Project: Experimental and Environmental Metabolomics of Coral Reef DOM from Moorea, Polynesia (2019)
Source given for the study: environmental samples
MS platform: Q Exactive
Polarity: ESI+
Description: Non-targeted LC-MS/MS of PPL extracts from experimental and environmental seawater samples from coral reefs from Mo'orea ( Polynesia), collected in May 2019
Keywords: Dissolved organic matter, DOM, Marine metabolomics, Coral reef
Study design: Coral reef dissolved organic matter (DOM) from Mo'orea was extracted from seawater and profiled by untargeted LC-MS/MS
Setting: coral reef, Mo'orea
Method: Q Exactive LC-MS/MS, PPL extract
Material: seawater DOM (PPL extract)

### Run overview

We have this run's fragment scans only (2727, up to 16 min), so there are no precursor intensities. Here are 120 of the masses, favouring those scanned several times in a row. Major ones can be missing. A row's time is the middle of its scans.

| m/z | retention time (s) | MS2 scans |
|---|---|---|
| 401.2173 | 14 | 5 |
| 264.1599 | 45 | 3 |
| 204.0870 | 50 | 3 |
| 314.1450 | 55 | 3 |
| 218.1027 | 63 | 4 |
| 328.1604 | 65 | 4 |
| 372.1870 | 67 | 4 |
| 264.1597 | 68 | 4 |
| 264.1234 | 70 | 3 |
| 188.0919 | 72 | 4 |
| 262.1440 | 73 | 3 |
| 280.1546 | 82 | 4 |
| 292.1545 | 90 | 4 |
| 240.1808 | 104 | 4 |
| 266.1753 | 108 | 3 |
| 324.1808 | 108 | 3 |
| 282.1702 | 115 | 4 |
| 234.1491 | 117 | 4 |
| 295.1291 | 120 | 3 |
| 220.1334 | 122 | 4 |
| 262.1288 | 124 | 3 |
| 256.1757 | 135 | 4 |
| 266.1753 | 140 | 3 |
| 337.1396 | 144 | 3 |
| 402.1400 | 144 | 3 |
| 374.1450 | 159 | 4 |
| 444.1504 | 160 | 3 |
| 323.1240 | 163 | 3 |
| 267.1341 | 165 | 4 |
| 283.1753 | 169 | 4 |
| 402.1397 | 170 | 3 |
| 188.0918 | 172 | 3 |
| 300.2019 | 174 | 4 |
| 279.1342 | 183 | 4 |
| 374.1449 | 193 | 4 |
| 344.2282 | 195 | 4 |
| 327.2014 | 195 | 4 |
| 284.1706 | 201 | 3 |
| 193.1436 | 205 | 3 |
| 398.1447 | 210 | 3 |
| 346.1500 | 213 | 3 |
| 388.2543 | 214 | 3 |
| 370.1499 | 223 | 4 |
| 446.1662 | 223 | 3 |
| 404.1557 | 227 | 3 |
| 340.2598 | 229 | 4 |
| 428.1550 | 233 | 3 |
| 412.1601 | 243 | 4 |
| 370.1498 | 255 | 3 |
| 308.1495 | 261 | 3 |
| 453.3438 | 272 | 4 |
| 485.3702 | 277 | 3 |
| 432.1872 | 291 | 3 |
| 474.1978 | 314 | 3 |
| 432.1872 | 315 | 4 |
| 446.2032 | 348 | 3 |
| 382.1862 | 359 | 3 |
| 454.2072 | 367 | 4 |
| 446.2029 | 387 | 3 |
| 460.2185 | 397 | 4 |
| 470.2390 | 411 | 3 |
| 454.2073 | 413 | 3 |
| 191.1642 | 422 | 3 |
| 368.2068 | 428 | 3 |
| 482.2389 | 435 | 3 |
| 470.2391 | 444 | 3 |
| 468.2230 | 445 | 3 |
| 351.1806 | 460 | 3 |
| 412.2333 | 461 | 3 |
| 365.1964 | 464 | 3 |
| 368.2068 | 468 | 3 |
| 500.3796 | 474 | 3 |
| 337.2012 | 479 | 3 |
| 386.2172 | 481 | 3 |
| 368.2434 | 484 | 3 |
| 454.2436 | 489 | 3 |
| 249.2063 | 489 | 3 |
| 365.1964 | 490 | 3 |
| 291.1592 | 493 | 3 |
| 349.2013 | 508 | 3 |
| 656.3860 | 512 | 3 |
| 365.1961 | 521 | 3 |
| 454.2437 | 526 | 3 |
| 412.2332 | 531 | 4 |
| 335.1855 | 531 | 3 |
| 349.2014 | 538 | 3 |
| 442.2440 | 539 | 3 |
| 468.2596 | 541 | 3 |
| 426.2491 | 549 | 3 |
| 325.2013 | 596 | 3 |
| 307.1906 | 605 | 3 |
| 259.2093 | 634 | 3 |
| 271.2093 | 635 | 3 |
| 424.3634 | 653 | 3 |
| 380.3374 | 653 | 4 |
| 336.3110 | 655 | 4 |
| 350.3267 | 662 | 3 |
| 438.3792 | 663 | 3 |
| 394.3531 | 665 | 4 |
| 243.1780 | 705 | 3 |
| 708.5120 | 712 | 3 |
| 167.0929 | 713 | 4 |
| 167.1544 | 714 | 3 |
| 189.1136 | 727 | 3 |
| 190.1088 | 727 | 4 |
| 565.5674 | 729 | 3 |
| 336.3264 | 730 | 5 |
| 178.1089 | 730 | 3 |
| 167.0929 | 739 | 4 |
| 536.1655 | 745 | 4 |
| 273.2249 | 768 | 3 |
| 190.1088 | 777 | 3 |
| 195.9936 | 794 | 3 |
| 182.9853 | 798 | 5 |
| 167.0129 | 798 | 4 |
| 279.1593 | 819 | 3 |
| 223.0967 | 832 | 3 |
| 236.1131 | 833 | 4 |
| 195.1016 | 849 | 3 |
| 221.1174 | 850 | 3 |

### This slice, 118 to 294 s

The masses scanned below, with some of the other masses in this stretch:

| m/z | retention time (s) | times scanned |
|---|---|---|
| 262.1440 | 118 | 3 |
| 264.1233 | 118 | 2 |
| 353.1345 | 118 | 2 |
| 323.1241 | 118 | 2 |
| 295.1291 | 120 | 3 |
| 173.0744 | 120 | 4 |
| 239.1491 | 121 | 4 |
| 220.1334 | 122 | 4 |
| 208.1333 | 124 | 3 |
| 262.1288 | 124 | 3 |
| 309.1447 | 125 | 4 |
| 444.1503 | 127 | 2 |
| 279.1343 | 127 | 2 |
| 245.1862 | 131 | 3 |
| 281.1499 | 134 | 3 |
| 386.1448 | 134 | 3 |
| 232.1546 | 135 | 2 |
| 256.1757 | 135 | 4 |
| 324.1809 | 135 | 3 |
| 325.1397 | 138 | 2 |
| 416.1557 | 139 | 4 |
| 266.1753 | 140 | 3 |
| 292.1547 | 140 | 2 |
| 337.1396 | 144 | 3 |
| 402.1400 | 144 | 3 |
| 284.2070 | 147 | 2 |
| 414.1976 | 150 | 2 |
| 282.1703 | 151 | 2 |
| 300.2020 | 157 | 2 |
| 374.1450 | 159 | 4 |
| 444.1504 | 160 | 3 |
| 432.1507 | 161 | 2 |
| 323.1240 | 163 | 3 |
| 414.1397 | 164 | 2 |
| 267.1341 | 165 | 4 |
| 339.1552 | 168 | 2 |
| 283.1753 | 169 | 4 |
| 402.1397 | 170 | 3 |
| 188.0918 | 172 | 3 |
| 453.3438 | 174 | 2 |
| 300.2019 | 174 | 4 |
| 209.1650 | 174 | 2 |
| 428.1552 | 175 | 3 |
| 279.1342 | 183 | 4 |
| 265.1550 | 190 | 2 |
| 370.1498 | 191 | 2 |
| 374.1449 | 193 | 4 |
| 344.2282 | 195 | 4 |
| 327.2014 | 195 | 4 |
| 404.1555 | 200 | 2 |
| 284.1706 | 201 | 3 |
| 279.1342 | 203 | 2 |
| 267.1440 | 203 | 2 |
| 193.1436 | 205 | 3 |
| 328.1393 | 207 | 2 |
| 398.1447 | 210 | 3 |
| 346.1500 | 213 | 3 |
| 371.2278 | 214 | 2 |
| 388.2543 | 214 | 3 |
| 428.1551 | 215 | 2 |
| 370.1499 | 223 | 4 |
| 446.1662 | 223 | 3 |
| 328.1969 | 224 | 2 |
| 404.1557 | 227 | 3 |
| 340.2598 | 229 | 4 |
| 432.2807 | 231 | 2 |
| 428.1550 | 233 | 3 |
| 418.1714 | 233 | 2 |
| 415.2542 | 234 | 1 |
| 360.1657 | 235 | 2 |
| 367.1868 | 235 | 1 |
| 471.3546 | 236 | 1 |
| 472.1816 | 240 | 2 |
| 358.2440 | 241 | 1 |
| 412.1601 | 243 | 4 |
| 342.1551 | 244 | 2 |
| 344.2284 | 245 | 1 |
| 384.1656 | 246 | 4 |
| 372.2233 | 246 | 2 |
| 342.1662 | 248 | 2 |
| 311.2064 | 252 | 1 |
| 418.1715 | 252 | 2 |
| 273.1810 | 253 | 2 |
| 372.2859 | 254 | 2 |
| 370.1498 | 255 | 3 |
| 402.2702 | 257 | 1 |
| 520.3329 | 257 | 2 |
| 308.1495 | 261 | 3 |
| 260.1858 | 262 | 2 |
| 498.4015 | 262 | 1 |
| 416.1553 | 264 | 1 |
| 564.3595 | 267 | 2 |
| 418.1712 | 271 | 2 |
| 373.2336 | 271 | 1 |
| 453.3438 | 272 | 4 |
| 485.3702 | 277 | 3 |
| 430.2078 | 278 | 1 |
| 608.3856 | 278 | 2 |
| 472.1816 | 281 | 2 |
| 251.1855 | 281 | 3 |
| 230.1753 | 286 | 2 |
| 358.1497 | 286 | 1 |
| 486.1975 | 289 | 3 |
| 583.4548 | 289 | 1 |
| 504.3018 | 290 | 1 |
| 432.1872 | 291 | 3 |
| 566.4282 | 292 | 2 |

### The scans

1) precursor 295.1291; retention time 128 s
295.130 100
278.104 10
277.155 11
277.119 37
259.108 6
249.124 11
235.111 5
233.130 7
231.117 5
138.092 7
The ion is C14H19N2O5+.
Annotated peaks: m/z 295.130 C14H19N2O5+ (precursor); m/z 278.104 C14H16NO5+; m/z 277.119 C14H17N2O4+; m/z 259.108 C14H15N2O3+; m/z 249.124 C13H17N2O3+; m/z 233.130 C13H17N2O2+; m/z 138.092 C8H12NO+

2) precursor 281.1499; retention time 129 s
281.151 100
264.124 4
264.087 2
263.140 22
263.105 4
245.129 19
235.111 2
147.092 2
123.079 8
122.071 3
The ion is C14H21N2O4+.
Annotated peaks: m/z 281.151 C14H21N2O4+ (precursor); m/z 264.124 C14H18NO4+; m/z 263.140 C14H19N2O3+; m/z 245.129 C14H17N2O2+; m/z 147.092 C9H11N2+

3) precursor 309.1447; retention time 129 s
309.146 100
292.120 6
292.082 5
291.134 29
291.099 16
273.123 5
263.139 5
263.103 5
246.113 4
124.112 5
The ion is C15H21N2O5+.
Annotated peaks: m/z 309.146 C15H21N2O5+ (precursor); m/z 291.134 C15H19N2O4+; m/z 273.123 C15H17N2O3+; m/z 263.139 C14H19N2O3+; m/z 263.103 C13H15N2O4+; m/z 246.113 C14H16NO3+; m/z 124.112 C8H14N+

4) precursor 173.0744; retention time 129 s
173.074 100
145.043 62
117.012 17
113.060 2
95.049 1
Ion C7H13N2OS+, likely [M+H]+ of C7H12N2OS; structure open.
Annotated peaks: m/z 173.074 C7H13N2OS+ (precursor); m/z 145.043 C5H9N2OS+; m/z 117.012 C3H5N2OS+

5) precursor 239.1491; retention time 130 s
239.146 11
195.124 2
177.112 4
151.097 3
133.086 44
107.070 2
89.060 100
The ion is C10H23O6+. Likely class: Organooxygen compounds.
Annotated peaks: m/z 177.112 C8H17O4+; m/z 133.086 C6H13O3+; m/z 89.060 C4H9O2+

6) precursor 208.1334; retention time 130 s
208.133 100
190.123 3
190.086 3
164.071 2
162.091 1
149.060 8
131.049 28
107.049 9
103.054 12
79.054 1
The ion is C12H18NO2+.
Annotated peaks: m/z 208.133 C12H18NO2+ (precursor); m/z 190.123 C12H16NO+; m/z 164.071 C9H10NO2+; m/z 162.091 C10H12NO+; m/z 149.060 C9H9O2+; m/z 131.049 C9H7O+; m/z 107.049 C7H7O+; m/z 103.054 C8H7+; m/z 79.054 C6H7+

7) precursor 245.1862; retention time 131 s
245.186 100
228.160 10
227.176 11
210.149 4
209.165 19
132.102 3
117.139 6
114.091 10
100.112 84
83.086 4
Ion C12H25N2O3+, likely [M+H]+ of C12H24N2O3; structure open.
Structure candidates for C12H24N2O3 [M+H]+, most likely first: 6-(6-aminohexylamino)-6-oxohexanoic acid, NCCCCCCNC(=O)CCCCC(=O)O (in silico) (0.09); N-(6-aminohexanoyl)-6-aminohexanoic acid, NCCCCCC(=O)NCCCCCC(=O)O (0.04); not listed (0.87)
Annotated peaks: m/z 245.186 C12H25N2O3+ (precursor); m/z 228.160 C12H22NO3+; m/z 227.176 C12H23N2O2+; m/z 210.149 C12H20NO2+; m/z 209.165 C12H21N2O+; m/z 117.139 C6H17N2+; m/z 114.091 C6H12NO+; m/z 100.112 C6H14N+; m/z 83.086 C6H11+

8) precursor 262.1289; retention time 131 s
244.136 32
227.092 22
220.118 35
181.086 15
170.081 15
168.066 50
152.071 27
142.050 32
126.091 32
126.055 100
The ion is C11H20NO6+.
Annotated peaks: m/z 227.092 C11H15O5+; m/z 220.118 C9H18NO5+; m/z 181.086 C10H13O3+; m/z 170.081 C8H12NO3+; m/z 168.066 C8H10NO3+; m/z 152.071 C8H10NO2+; m/z 142.050 C6H8NO3+; m/z 126.091 C7H12NO+; m/z 126.055 C6H8NO2+

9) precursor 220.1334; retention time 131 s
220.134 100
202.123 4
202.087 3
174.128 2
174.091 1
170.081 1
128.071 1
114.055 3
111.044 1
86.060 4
The ion is C13H18NO2+.
Annotated peaks: m/z 220.134 C13H18NO2+ (precursor); m/z 202.123 C13H16NO+; m/z 174.128 C12H16N+; m/z 174.091 C11H12NO+; m/z 128.071 C6H10NO2+; m/z 114.055 C5H8NO2+; m/z 111.044 C6H7O2+; m/z 86.060 C4H8NO+

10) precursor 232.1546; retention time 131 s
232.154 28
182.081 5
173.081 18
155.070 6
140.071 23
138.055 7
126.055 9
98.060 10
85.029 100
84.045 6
Level 3: CAR 4:0 | C11H21NO4 | [M+H]+. Branching and the place of the chain on the backbone are not determined.
Annotated peaks: m/z 232.154 C11H22NO4+ (precursor); m/z 173.081 C8H13O4+; m/z 155.070 C8H11O3+; m/z 126.055 C6H8NO2+; m/z 98.060 C5H8NO+; m/z 85.029 C4H5O2+; m/z 84.045 C4H6NO+

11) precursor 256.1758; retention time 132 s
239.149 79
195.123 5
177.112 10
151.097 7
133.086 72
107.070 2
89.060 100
pentaethylene glycol, OCCOCCOCCOCCOCCO; C10H22O6, [M+NH4]+. No standard was run.
Structure candidates for C10H22O6 [M+NH4]+, most likely first: pentaethylene glycol, OCCOCCOCCOCCOCCO (0.91); not listed (0.09)
Annotated peaks: m/z 239.149 C10H23O6+; m/z 195.123 C8H19O5+; m/z 177.112 C8H17O4+; m/z 151.097 C6H15O4+; m/z 133.086 C6H13O3+; m/z 89.060 C4H9O2+

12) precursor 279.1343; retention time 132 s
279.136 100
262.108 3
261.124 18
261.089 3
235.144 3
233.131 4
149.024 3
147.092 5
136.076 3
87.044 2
The ion is C14H19N2O4+.
Annotated peaks: m/z 279.136 C14H19N2O4+ (precursor); m/z 262.108 C14H16NO4+; m/z 261.124 C14H17N2O3+; m/z 235.144 C13H19N2O2+; m/z 149.024 C8H5O3+; m/z 147.092 C9H11N2+; m/z 136.076 C8H10NO+; m/z 87.044 C4H7O2+

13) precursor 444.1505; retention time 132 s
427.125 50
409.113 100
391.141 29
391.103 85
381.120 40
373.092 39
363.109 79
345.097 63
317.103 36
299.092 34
Ion C19H26NO11+, likely [M+NH4]+ of C19H22O11; structure open.
Annotated peaks: m/z 427.125 C19H23O11+; m/z 409.113 C19H21O10+; m/z 391.103 C19H19O9+; m/z 373.092 C19H17O8+; m/z 363.109 C18H19O8+; m/z 345.097 C18H17O7+; m/z 317.103 C17H17O6+; m/z 299.092 C17H15O5+

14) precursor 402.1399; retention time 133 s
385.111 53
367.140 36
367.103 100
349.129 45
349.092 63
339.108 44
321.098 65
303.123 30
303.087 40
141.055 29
Ion C17H24NO10+, likely [M+NH4]+ of C17H20O10; structure open.
Annotated peaks: m/z 367.103 C17H19O9+; m/z 349.092 C17H17O8+; m/z 339.108 C16H19O8+; m/z 321.098 C16H17O7+; m/z 303.087 C16H15O6+; m/z 141.055 C7H9O3+

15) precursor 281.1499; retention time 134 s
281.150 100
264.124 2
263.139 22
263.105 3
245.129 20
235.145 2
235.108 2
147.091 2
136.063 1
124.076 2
The ion is C14H21N2O4+.
Structure candidates for C14H20N2O4 [M+H]+, most likely first: NCCCC(NC(Cc1ccccc1)C(=O)O)C(=O)O (0.16); 2,5-bis(propylamino)terephthalic acid, CCCNc1cc(C(=O)O)c(NCCC)cc1C(=O)O (0.09); not listed (0.75)
Annotated peaks: m/z 281.150 C14H21N2O4+ (precursor); m/z 263.139 C14H19N2O3+; m/z 245.129 C14H17N2O2+; m/z 235.145 C13H19N2O2+; m/z 235.108 C12H15N2O3+; m/z 147.091 C9H11N2+; m/z 124.076 C7H10NO+

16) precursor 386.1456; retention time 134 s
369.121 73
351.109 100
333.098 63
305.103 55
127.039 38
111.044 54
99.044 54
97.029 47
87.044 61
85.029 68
Ion C17H24NO9+, likely [M+NH4]+ of C17H20O9; structure open.
Annotated peaks: m/z 351.109 C17H19O8+; m/z 333.098 C17H17O7+; m/z 305.103 C16H17O6+; m/z 127.039 C6H7O3+; m/z 111.044 C6H7O2+; m/z 99.044 C5H7O2+; m/z 97.029 C5H5O2+; m/z 87.044 C4H7O2+; m/z 85.029 C4H5O2+

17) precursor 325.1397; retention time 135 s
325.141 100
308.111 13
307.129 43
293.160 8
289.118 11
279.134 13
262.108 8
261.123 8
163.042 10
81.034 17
The ion is C15H21N2O6+.
Annotated peaks: m/z 325.141 C15H21N2O6+ (precursor); m/z 307.129 C15H19N2O5+; m/z 289.118 C15H17N2O4+; m/z 279.134 C14H19N2O4+; m/z 262.108 C14H16NO4+; m/z 261.123 C14H17N2O3+; m/z 81.034 C5H5O+

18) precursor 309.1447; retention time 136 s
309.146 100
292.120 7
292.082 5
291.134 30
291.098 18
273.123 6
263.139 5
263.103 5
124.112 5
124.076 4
The ion is C15H21N2O5+.
Annotated peaks: m/z 309.146 C15H21N2O5+ (precursor); m/z 291.134 C15H19N2O4+; m/z 273.123 C15H17N2O3+; m/z 263.139 C14H19N2O3+; m/z 263.103 C13H15N2O4+; m/z 124.112 C8H14N+; m/z 124.076 C7H10NO+

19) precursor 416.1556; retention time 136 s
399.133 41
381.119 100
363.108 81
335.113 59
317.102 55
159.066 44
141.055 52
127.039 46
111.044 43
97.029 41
Ion C18H26NO10+, likely [M+NH4]+ of C18H22O10; structure open.
Annotated peaks: m/z 381.119 C18H21O9+; m/z 363.108 C18H19O8+; m/z 335.113 C17H19O7+; m/z 317.102 C17H17O6+; m/z 159.066 C7H11O4+; m/z 141.055 C7H9O3+; m/z 127.039 C6H7O3+; m/z 111.044 C6H7O2+; m/z 97.029 C5H5O2+

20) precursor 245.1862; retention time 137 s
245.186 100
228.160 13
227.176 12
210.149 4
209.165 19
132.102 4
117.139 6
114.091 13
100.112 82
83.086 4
Ion C12H25N2O3+, likely [M+H]+ of C12H24N2O3; structure open.
Structure candidates for C12H24N2O3 [M+H]+, most likely first: 6-(6-aminohexylamino)-6-oxohexanoic acid, NCCCCCCNC(=O)CCCCC(=O)O (in silico) (0.09); N-(6-aminohexanoyl)-6-aminohexanoic acid, NCCCCCC(=O)NCCCCCC(=O)O (0.04); not listed (0.87)
Annotated peaks: m/z 245.186 C12H25N2O3+ (precursor); m/z 228.160 C12H22NO3+; m/z 227.176 C12H23N2O2+; m/z 210.149 C12H20NO2+; m/z 209.165 C12H21N2O+; m/z 132.102 C6H14NO2+; m/z 117.139 C6H17N2+; m/z 114.091 C6H12NO+; m/z 100.112 C6H14N+; m/z 83.086 C6H11+

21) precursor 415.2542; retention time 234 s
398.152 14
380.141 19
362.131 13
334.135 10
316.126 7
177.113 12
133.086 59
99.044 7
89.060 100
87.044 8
Likely Nonaethylene glycol, OCCOCCOCCOCCOCCOCCOCCOCCOCCO (C18H38O10, [M+H]+). A better scan would help confirm this.
Structure candidates for C18H38O10 [M+H]+, most likely first: Nonaethylene glycol, OCCOCCOCCOCCOCCOCCOCCOCCOCCO (0.77); not listed (0.23)
Annotated peaks: m/z 177.113 C8H17O4+; m/z 133.086 C6H13O3+; m/z 99.044 C5H7O2+; m/z 89.060 C4H9O2+; m/z 87.044 C4H7O2+

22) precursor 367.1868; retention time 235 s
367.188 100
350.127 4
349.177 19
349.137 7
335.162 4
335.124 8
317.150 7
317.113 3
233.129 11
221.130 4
Best ion formula, uncertain: C18H27N2O6+. A better scan would help confirm this.
Annotated peaks: m/z 367.188 C18H27N2O6+ (precursor); m/z 349.177 C18H25N2O5+; m/z 317.150 C17H21N2O4+; m/z 233.129 C13H17N2O2+; m/z 221.130 C12H17N2O2+

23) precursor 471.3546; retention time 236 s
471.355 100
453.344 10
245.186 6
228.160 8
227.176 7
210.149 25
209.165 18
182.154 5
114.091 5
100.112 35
Tentatively NCCCCCCNC(=O)CCCCC(=O)NCCCCCCNC(=O)CCCCC(=O)O or a related isomer (C24H46N4O5, [M+H]+).
Structure candidates for C24H46N4O5 [M+H]+, most likely first: NCCCCCCNC(=O)CCCCC(=O)NCCCCCCNC(=O)CCCCC(=O)O (0.40); not listed (0.60)
Annotated peaks: m/z 471.355 C24H47N4O5+ (precursor); m/z 453.344 C24H45N4O4+; m/z 245.186 C12H25N2O3+; m/z 228.160 C12H22NO3+; m/z 227.176 C12H23N2O2+; m/z 210.149 C12H20NO2+; m/z 209.165 C12H21N2O+; m/z 182.154 C11H20NO+; m/z 114.091 C6H12NO+; m/z 100.112 C6H14N+

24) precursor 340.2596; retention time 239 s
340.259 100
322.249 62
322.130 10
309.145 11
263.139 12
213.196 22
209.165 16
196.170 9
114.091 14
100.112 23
Ion C18H34N3O3+, likely [M+H]+ of C18H33N3O3; structure open.
Structure candidates for C18H33N3O3 [M+H]+, most likely first: O=C1CCCCCNC(=O)CCCCC(=O)NCCCCCCN1 (in silico) (0.17); O=C1CCCCCNC(=O)CCCCCNC(=O)CCCCCN1 (0.12); not listed (0.71)
Annotated peaks: m/z 340.259 C18H34N3O3+ (precursor); m/z 322.249 C18H32N3O2+; m/z 213.196 C12H25N2O+; m/z 209.165 C12H21N2O+; m/z 196.170 C12H22NO+; m/z 114.091 C6H12NO+; m/z 100.112 C6H14N+

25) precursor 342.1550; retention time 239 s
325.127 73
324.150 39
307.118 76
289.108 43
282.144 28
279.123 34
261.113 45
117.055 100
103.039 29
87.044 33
Precursor loses H2O + NH3 to 307.118. Small ions: 117.055 C5H9O3+, 103.039 C4H7O3+, 87.044 C4H7O2+.

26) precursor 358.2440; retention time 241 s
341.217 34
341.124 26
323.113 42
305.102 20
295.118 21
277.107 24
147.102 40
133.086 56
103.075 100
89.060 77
Tentatively COCCOCCOCCOCCOCCOCCOCCO or a related isomer (C15H32O8, [M+NH4]+). Likely class: Organooxygen compounds.
Structure candidates for C15H32O8 [M+NH4]+, most likely first: COCCOCCOCCOCCOCCOCCOCCO (0.40); not listed (0.60)
Annotated peaks: m/z 341.217 C15H33O8+; m/z 147.102 C7H15O3+; m/z 133.086 C6H13O3+; m/z 103.075 C5H11O2+; m/z 89.060 C4H9O2+

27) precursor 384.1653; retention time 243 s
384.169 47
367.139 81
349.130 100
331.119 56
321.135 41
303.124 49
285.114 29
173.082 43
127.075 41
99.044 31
Ion C18H26NO8+, likely [M+NH4]+ of C18H22O8; structure open.
Annotated peaks: m/z 384.169 C18H26NO8+ (precursor); m/z 367.139 C18H23O8+; m/z 331.119 C18H19O6+; m/z 173.082 C8H13O4+; m/z 127.075 C7H11O2+; m/z 99.044 C5H7O2+

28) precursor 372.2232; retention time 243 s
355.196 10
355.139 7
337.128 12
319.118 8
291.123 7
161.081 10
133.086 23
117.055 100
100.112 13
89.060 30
Tentatively COC(=O)COCCOCCOCCOCCOCCOCCO or a related isomer (C15H30O9, [M+NH4]+). Likely class: Carboxylic acids and derivatives.
Structure candidates for C15H30O9 [M+NH4]+, most likely first: COC(=O)COCCOCCOCCOCCOCCOCCO (0.17); O=C(O)CCOCCOCCOCCOCCOCCOCCO (0.04); not listed (0.79)
Annotated peaks: m/z 355.196 C15H31O9+; m/z 161.081 C7H13O4+; m/z 133.086 C6H13O3+; m/z 117.055 C5H9O3+; m/z 89.060 C4H9O2+

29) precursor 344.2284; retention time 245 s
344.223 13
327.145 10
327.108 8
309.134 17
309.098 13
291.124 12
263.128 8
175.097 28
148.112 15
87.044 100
[M+NH4]+ of C14H30O8; best candidate, uncertain: heptaethylene glycol, OCCOCCOCCOCCOCCOCCOCCO.
Structure candidates for C14H30O8 [M+NH4]+, most likely first: heptaethylene glycol, OCCOCCOCCOCCOCCOCCOCCO (0.67); not listed (0.33)
Annotated peaks: m/z 175.097 C8H15O4+; m/z 87.044 C4H7O2+

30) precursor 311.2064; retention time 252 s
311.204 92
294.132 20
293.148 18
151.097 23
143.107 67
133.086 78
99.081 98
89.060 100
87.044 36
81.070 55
Formula candidates: C14H31O7+, score 0.87. The first would be C14H30O7 as [M+H]+. Assuming C14H31O7+: assigned product ions: 151.097 C6H15O4+, 143.107 C8H15O2+, 133.086 C6H13O3+, 99.081 C6H11O+, 89.060 C4H9O2+, 87.044 C4H7O2+, 81.070 C6H9+.

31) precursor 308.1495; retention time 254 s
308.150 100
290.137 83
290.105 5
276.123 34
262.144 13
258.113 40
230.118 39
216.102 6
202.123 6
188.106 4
Ion C16H22NO5+, likely [M+H]+ of C16H21NO5; structure open.
Annotated peaks: m/z 308.150 C16H22NO5+ (precursor); m/z 276.123 C15H18NO4+; m/z 262.144 C15H20NO3+; m/z 258.113 C15H16NO3+; m/z 230.118 C14H16NO2+; m/z 216.102 C13H14NO2+; m/z 202.123 C13H16NO+; m/z 188.106 C12H14NO+

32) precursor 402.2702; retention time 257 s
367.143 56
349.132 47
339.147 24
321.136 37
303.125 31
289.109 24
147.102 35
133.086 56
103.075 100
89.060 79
Tentatively COCCOCCOCCOCCOCCOCCOCCOCCO or a related isomer (C17H36O9, [M+NH4]+). Much of the strong signal is not assigned to this ion.

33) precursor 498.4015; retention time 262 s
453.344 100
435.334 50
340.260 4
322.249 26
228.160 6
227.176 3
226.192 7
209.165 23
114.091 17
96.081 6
Precursor loses C2H7N to 453.344. Small ions: 114.091 C6H12NO+, 96.081 C6H10N+.

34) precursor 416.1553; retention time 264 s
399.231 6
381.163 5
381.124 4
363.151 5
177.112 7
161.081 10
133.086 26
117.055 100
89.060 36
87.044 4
Ion C18H26NO10+, likely [M+NH4]+ of C18H22O10; structure open.
Annotated peaks: m/z 177.112 C8H17O4+; m/z 161.081 C7H13O4+; m/z 133.086 C6H13O3+; m/z 117.055 C5H9O3+; m/z 89.060 C4H9O2+

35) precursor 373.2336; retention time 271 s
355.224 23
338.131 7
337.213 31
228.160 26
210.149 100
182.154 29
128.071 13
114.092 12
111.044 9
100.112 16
Tentatively O=C(O)CCCCC(=O)NCCCCCCNC(=O)CCCCC(=O)O or a related isomer (C18H32N2O6, [M+H]+). Likely class: Carboxylic acids and derivatives.
Structure candidates for C18H32N2O6 [M+H]+, most likely first: O=C(O)CCCCC(=O)NCCCCCCNC(=O)CCCCC(=O)O (0.25); not listed (0.75)
Annotated peaks: m/z 355.224 C18H31N2O5+; m/z 337.213 C18H29N2O4+; m/z 228.160 C12H22NO3+; m/z 210.149 C12H20NO2+; m/z 182.154 C11H20NO+; m/z 128.071 C6H10NO2+; m/z 114.092 C6H12NO+; m/z 111.044 C6H7O2+; m/z 100.112 C6H14N+

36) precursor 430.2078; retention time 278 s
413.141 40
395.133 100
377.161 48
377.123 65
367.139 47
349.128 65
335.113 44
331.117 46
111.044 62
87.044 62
Ion C20H32NO9+, likely [M+NH4]+ of C20H28O9; structure open.
Structure candidates for C20H28O9 [M+NH4]+, most likely first: COC1C2OC(=O)C(C2(O)C(C)C)C2(O)C3OC3C3(CC(C(C)O)C(=O)O3)C12C (in silico) (0.06); COC1C(O)C2C(=C3C(O)C(O)C4(CC(C(C)O)C(=O)O4)C31C)C(=O)OC2(C)C (0.04); not listed (0.90)
Annotated peaks: m/z 377.161 C20H25O7+; m/z 367.139 C18H23O8+; m/z 349.128 C18H21O7+; m/z 335.113 C17H19O7+; m/z 331.117 C18H19O6+; m/z 111.044 C6H7O2+; m/z 87.044 C4H7O2+

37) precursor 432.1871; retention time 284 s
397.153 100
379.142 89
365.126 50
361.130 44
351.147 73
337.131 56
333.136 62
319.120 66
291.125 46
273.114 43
The ion is C19H30NO10+. A better scan would help confirm this.

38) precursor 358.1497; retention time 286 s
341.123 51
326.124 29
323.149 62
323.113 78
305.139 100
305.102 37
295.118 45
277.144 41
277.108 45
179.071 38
The ion is C16H24NO8+.
Annotated peaks: m/z 341.123 C16H21O8+; m/z 326.124 C15H20NO7+; m/z 323.113 C16H19O7+; m/z 305.102 C16H17O6+; m/z 295.118 C15H19O6+; m/z 277.108 C15H17O5+; m/z 179.071 C10H11O3+

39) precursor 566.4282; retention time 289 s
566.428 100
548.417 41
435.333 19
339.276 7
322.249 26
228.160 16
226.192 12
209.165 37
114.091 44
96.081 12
[M+H]+ of C30H55N5O5; best candidate, uncertain: O=C1CCCCCNC(=O)CCCCCNC(=O)CCCCCNC(=O)CCCCCNC(=O)CCCCCN1.
Structure candidates for C30H55N5O5 [M+H]+, most likely first: O=C1CCCCCNC(=O)CCCCCNC(=O)CCCCCNC(=O)CCCCCNC(=O)CCCCCN1 (0.58); not listed (0.42)
Annotated peaks: m/z 566.428 C30H56N5O5+ (precursor); m/z 548.417 C30H54N5O4+; m/z 435.333 C24H43N4O3+; m/z 339.276 C18H35N4O2+; m/z 322.249 C18H32N3O2+; m/z 228.160 C12H22NO3+; m/z 226.192 C12H24N3O+; m/z 209.165 C12H21N2O+; m/z 114.091 C6H12NO+; m/z 96.081 C6H10N+

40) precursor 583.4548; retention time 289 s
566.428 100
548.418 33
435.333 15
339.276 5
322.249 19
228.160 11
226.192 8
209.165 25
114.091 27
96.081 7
Appears at about the same time as scan 39, and the two masses fit one molecule, C30H55N5O5, as [M+H]+ there and [M+NH4]+ here. So this ion is probably C30H59N6O5+.
Structure candidates for C30H55N5O5 [M+NH4]+, most likely first: O=C1CCCCCNC(=O)CCCCCNC(=O)CCCCCNC(=O)CCCCCNC(=O)CCCCCN1 (0.49); not listed (0.51)
Annotated peaks: m/z 566.428 C30H56N5O5+; m/z 548.418 C30H54N5O4+; m/z 435.333 C24H43N4O3+; m/z 339.276 C18H35N4O2+; m/z 322.249 C18H32N3O2+; m/z 228.160 C12H22NO3+; m/z 226.192 C12H24N3O+; m/z 209.165 C12H21N2O+; m/z 114.091 C6H12NO+; m/z 96.081 C6H10N+

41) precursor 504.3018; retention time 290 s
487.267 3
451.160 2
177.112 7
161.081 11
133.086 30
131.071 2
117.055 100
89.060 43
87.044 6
Likely COC(=O)COCCOCCOCCOCCOCCOCCOCCOCCOCCO (C21H42O12, [M+NH4]+).
Structure candidates for C21H42O12 [M+NH4]+, most likely first: COC(=O)COCCOCCOCCOCCOCCOCCOCCOCCOCCO (0.76); not listed (0.24)
Annotated peaks: m/z 177.112 C8H17O4+; m/z 161.081 C7H13O4+; m/z 133.086 C6H13O3+; m/z 117.055 C5H9O3+; m/z 89.060 C4H9O2+; m/z 87.044 C4H7O2+

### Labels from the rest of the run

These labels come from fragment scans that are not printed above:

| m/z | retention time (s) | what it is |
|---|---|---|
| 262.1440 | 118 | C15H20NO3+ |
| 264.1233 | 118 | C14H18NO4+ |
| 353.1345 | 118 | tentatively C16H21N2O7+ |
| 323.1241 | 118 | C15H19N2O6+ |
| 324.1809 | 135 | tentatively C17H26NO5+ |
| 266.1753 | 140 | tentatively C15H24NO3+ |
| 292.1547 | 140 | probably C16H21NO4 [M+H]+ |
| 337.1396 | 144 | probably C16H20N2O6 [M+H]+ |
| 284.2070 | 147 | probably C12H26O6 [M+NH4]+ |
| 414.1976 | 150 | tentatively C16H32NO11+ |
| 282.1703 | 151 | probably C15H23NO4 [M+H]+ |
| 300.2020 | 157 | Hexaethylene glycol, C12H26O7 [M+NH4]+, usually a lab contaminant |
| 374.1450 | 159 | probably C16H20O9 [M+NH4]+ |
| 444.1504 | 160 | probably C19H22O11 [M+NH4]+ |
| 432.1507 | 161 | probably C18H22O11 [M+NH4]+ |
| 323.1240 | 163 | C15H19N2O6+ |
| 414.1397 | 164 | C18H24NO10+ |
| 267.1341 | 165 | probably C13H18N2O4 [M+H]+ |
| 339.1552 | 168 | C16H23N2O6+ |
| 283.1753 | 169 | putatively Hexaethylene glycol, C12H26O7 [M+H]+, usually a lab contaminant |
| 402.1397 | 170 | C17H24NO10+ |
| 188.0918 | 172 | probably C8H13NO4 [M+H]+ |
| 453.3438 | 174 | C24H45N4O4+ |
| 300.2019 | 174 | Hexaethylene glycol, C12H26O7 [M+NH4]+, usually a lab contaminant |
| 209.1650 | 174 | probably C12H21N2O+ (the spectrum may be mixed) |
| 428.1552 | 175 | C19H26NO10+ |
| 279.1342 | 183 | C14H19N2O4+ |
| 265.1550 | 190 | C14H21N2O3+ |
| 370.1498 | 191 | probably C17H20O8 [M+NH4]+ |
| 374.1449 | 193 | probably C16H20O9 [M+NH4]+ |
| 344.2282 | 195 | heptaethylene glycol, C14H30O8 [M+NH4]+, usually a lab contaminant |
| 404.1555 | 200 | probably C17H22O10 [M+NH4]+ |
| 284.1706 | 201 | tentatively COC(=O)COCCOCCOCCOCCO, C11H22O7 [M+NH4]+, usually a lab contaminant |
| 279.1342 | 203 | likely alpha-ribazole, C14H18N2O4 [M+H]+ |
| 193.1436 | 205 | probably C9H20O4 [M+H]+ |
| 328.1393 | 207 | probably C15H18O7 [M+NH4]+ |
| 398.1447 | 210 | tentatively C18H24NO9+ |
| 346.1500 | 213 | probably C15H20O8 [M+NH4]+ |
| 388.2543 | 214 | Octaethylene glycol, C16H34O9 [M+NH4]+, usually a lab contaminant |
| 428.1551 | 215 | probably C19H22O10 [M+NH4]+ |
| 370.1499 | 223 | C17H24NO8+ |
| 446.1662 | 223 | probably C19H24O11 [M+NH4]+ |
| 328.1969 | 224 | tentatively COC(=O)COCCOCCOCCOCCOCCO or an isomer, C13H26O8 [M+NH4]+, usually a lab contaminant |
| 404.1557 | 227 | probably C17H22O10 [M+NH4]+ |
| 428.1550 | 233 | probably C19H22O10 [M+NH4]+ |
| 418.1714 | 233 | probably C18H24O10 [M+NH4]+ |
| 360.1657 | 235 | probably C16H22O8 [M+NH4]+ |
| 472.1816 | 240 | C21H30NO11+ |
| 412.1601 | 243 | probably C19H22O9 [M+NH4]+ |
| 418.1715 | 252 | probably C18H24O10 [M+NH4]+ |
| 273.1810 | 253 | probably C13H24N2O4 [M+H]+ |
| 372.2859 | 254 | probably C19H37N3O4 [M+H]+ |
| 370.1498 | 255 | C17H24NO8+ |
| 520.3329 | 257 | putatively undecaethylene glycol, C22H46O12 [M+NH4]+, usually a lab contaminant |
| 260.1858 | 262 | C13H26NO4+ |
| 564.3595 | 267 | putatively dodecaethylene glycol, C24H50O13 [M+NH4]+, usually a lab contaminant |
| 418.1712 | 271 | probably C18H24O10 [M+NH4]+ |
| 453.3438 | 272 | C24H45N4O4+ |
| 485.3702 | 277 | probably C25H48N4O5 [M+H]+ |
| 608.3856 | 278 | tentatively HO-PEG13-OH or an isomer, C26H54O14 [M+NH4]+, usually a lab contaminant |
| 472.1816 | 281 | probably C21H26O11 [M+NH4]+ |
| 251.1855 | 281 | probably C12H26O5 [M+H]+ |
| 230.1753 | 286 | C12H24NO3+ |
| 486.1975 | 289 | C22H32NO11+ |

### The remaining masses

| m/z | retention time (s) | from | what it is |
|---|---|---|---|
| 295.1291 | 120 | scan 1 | C14H19N2O5+ |
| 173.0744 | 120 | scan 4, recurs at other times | probably C7H12N2OS [M+H]+ (perhaps background, or a peak's tail) |
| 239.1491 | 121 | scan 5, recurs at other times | C10H23O6+ (perhaps background, or a peak's tail) |
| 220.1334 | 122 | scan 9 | C13H18NO2+ |
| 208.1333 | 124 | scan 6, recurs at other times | C12H18NO2+ (perhaps background, or a peak's tail) |
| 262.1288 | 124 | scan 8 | C11H20NO6+ |
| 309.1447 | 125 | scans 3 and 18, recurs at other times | C15H21N2O5+ (perhaps background, or a peak's tail) |
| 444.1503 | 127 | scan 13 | probably C19H22O11 [M+NH4]+ |
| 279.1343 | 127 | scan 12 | C14H19N2O4+ |
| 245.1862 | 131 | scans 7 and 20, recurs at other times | probably C12H24N2O3 [M+H]+ (perhaps background, or a peak's tail) |
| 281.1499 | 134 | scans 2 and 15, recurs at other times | C14H21N2O4+ (perhaps background, or a peak's tail) |
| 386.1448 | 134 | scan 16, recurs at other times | probably C17H20O9 [M+NH4]+ (perhaps background, or a peak's tail) |
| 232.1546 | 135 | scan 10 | CAR 4:0, C11H21NO4 [M+H]+ |
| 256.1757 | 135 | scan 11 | pentaethylene glycol, C10H22O6 [M+NH4]+, usually a lab contaminant |
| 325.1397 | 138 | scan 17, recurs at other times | C15H21N2O6+ (perhaps background, or a peak's tail) |
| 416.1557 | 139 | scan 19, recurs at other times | probably C18H22O10 [M+NH4]+ (perhaps background, or a peak's tail) |
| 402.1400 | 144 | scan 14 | probably C17H20O10 [M+NH4]+ |
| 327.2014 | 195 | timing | probably [M+H]+ of the molecule that gives 344.2282 (heptaethylene glycol), usually a lab contaminant |
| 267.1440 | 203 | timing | probably [M+H]+ of the molecule that gives 284.1706 (tentatively COC(=O)COCCOCCOCCOCCO), usually a lab contaminant |
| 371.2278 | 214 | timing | probably [M+H]+ of the molecule that gives 388.2543 (Octaethylene glycol), usually a lab contaminant |
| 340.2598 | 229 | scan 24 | probably C18H33N3O3 [M+H]+ |
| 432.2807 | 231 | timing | probably [M+NH4]+ of the molecule that gives 415.2542 (likely Nonaethylene glycol), usually a lab contaminant |
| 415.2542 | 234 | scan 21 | likely Nonaethylene glycol, C18H38O10 [M+H]+, usually a lab contaminant |
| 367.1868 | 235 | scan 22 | tentatively C18H27N2O6+ |
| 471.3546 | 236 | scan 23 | tentatively NCCCCCCNC(=O)CCCCC(=O)NCCCCCCNC(=O)CCCCC(=O)O or an isomer, C24H46N4O5 [M+H]+, usually a lab contaminant |
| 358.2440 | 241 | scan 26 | tentatively COCCOCCOCCOCCOCCOCCOCCO or an isomer, C15H32O8 [M+NH4]+, usually a lab contaminant |
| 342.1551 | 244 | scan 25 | unlabelled |
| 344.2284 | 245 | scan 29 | tentatively heptaethylene glycol, C14H30O8 [M+NH4]+, usually a lab contaminant |
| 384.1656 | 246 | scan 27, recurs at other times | probably C18H22O8 [M+NH4]+ (perhaps background, or a peak's tail) |
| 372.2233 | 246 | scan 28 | tentatively COC(=O)COCCOCCOCCOCCOCCOCCO or an isomer, C15H30O9 [M+NH4]+, usually a lab contaminant |
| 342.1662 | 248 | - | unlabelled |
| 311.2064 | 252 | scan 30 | unlabelled |
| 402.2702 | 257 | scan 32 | tentatively COCCOCCOCCOCCOCCOCCOCCOCCO or an isomer, C17H36O9 [M+NH4]+ (the spectrum may be mixed), usually a lab contaminant |
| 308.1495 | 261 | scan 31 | probably C16H21NO5 [M+H]+ |
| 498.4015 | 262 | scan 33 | unlabelled |
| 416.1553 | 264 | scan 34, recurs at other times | probably C18H22O10 [M+NH4]+ (perhaps background, or a peak's tail) |
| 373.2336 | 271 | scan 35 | tentatively O=C(O)CCCCC(=O)NCCCCCCNC(=O)CCCCC(=O)O or an isomer, C18H32N2O6 [M+H]+, usually a lab contaminant |
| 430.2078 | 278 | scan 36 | probably C20H28O9 [M+NH4]+ |
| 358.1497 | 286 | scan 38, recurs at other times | C16H24NO8+ (perhaps background, or a peak's tail) |
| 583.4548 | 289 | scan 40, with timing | probably [M+NH4]+ of the molecule that gives 566.4282 (C30H55N5O5), usually a lab contaminant |
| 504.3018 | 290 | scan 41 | likely COC(=O)COCCOCCOCCOCCOCCOCCOCCOCCOCCO, C21H42O12 [M+NH4]+, usually a lab contaminant |
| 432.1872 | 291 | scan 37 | probably C19H30NO10+ |
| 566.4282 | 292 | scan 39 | tentatively O=C1CCCCCNC(=O)CCCCCNC(=O)CCCCCNC(=O)CCCCCNC(=O)CCCCCN1, C30H55N5O5 [M+H]+, usually a lab contaminant |

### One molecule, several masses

- At 195 s, 2 masses probably come from one molecule, heptaethylene glycol (C14H30O8), usually a lab contaminant: 344.2282 [M+NH4]+ and 327.2014 [M+H]+.
- At 201 s, 2 masses probably come from one molecule, tentatively COC(=O)COCCOCCOCCOCCO (C11H22O7), usually a lab contaminant: 284.1706 [M+NH4]+ and 267.1440 [M+H]+.
- At 214 s, 2 masses probably come from one molecule, Octaethylene glycol (C16H34O9), usually a lab contaminant: 388.2543 [M+NH4]+ and 371.2278 [M+H]+.
- At 234 s, 2 masses probably come from one molecule, likely Nonaethylene glycol (C18H38O10), usually a lab contaminant: 415.2542 [M+H]+ and 432.2807 [M+NH4]+.
- At 292 s, 2 masses probably come from one molecule, tentatively O=C1CCCCCNC(=O)CCCCCNC(=O)CCCCCNC(=O)CCCCCNC(=O)CCCCCN1 (C30H55N5O5), usually a lab contaminant: 566.4282 [M+H]+ and 583.4548 [M+NH4]+.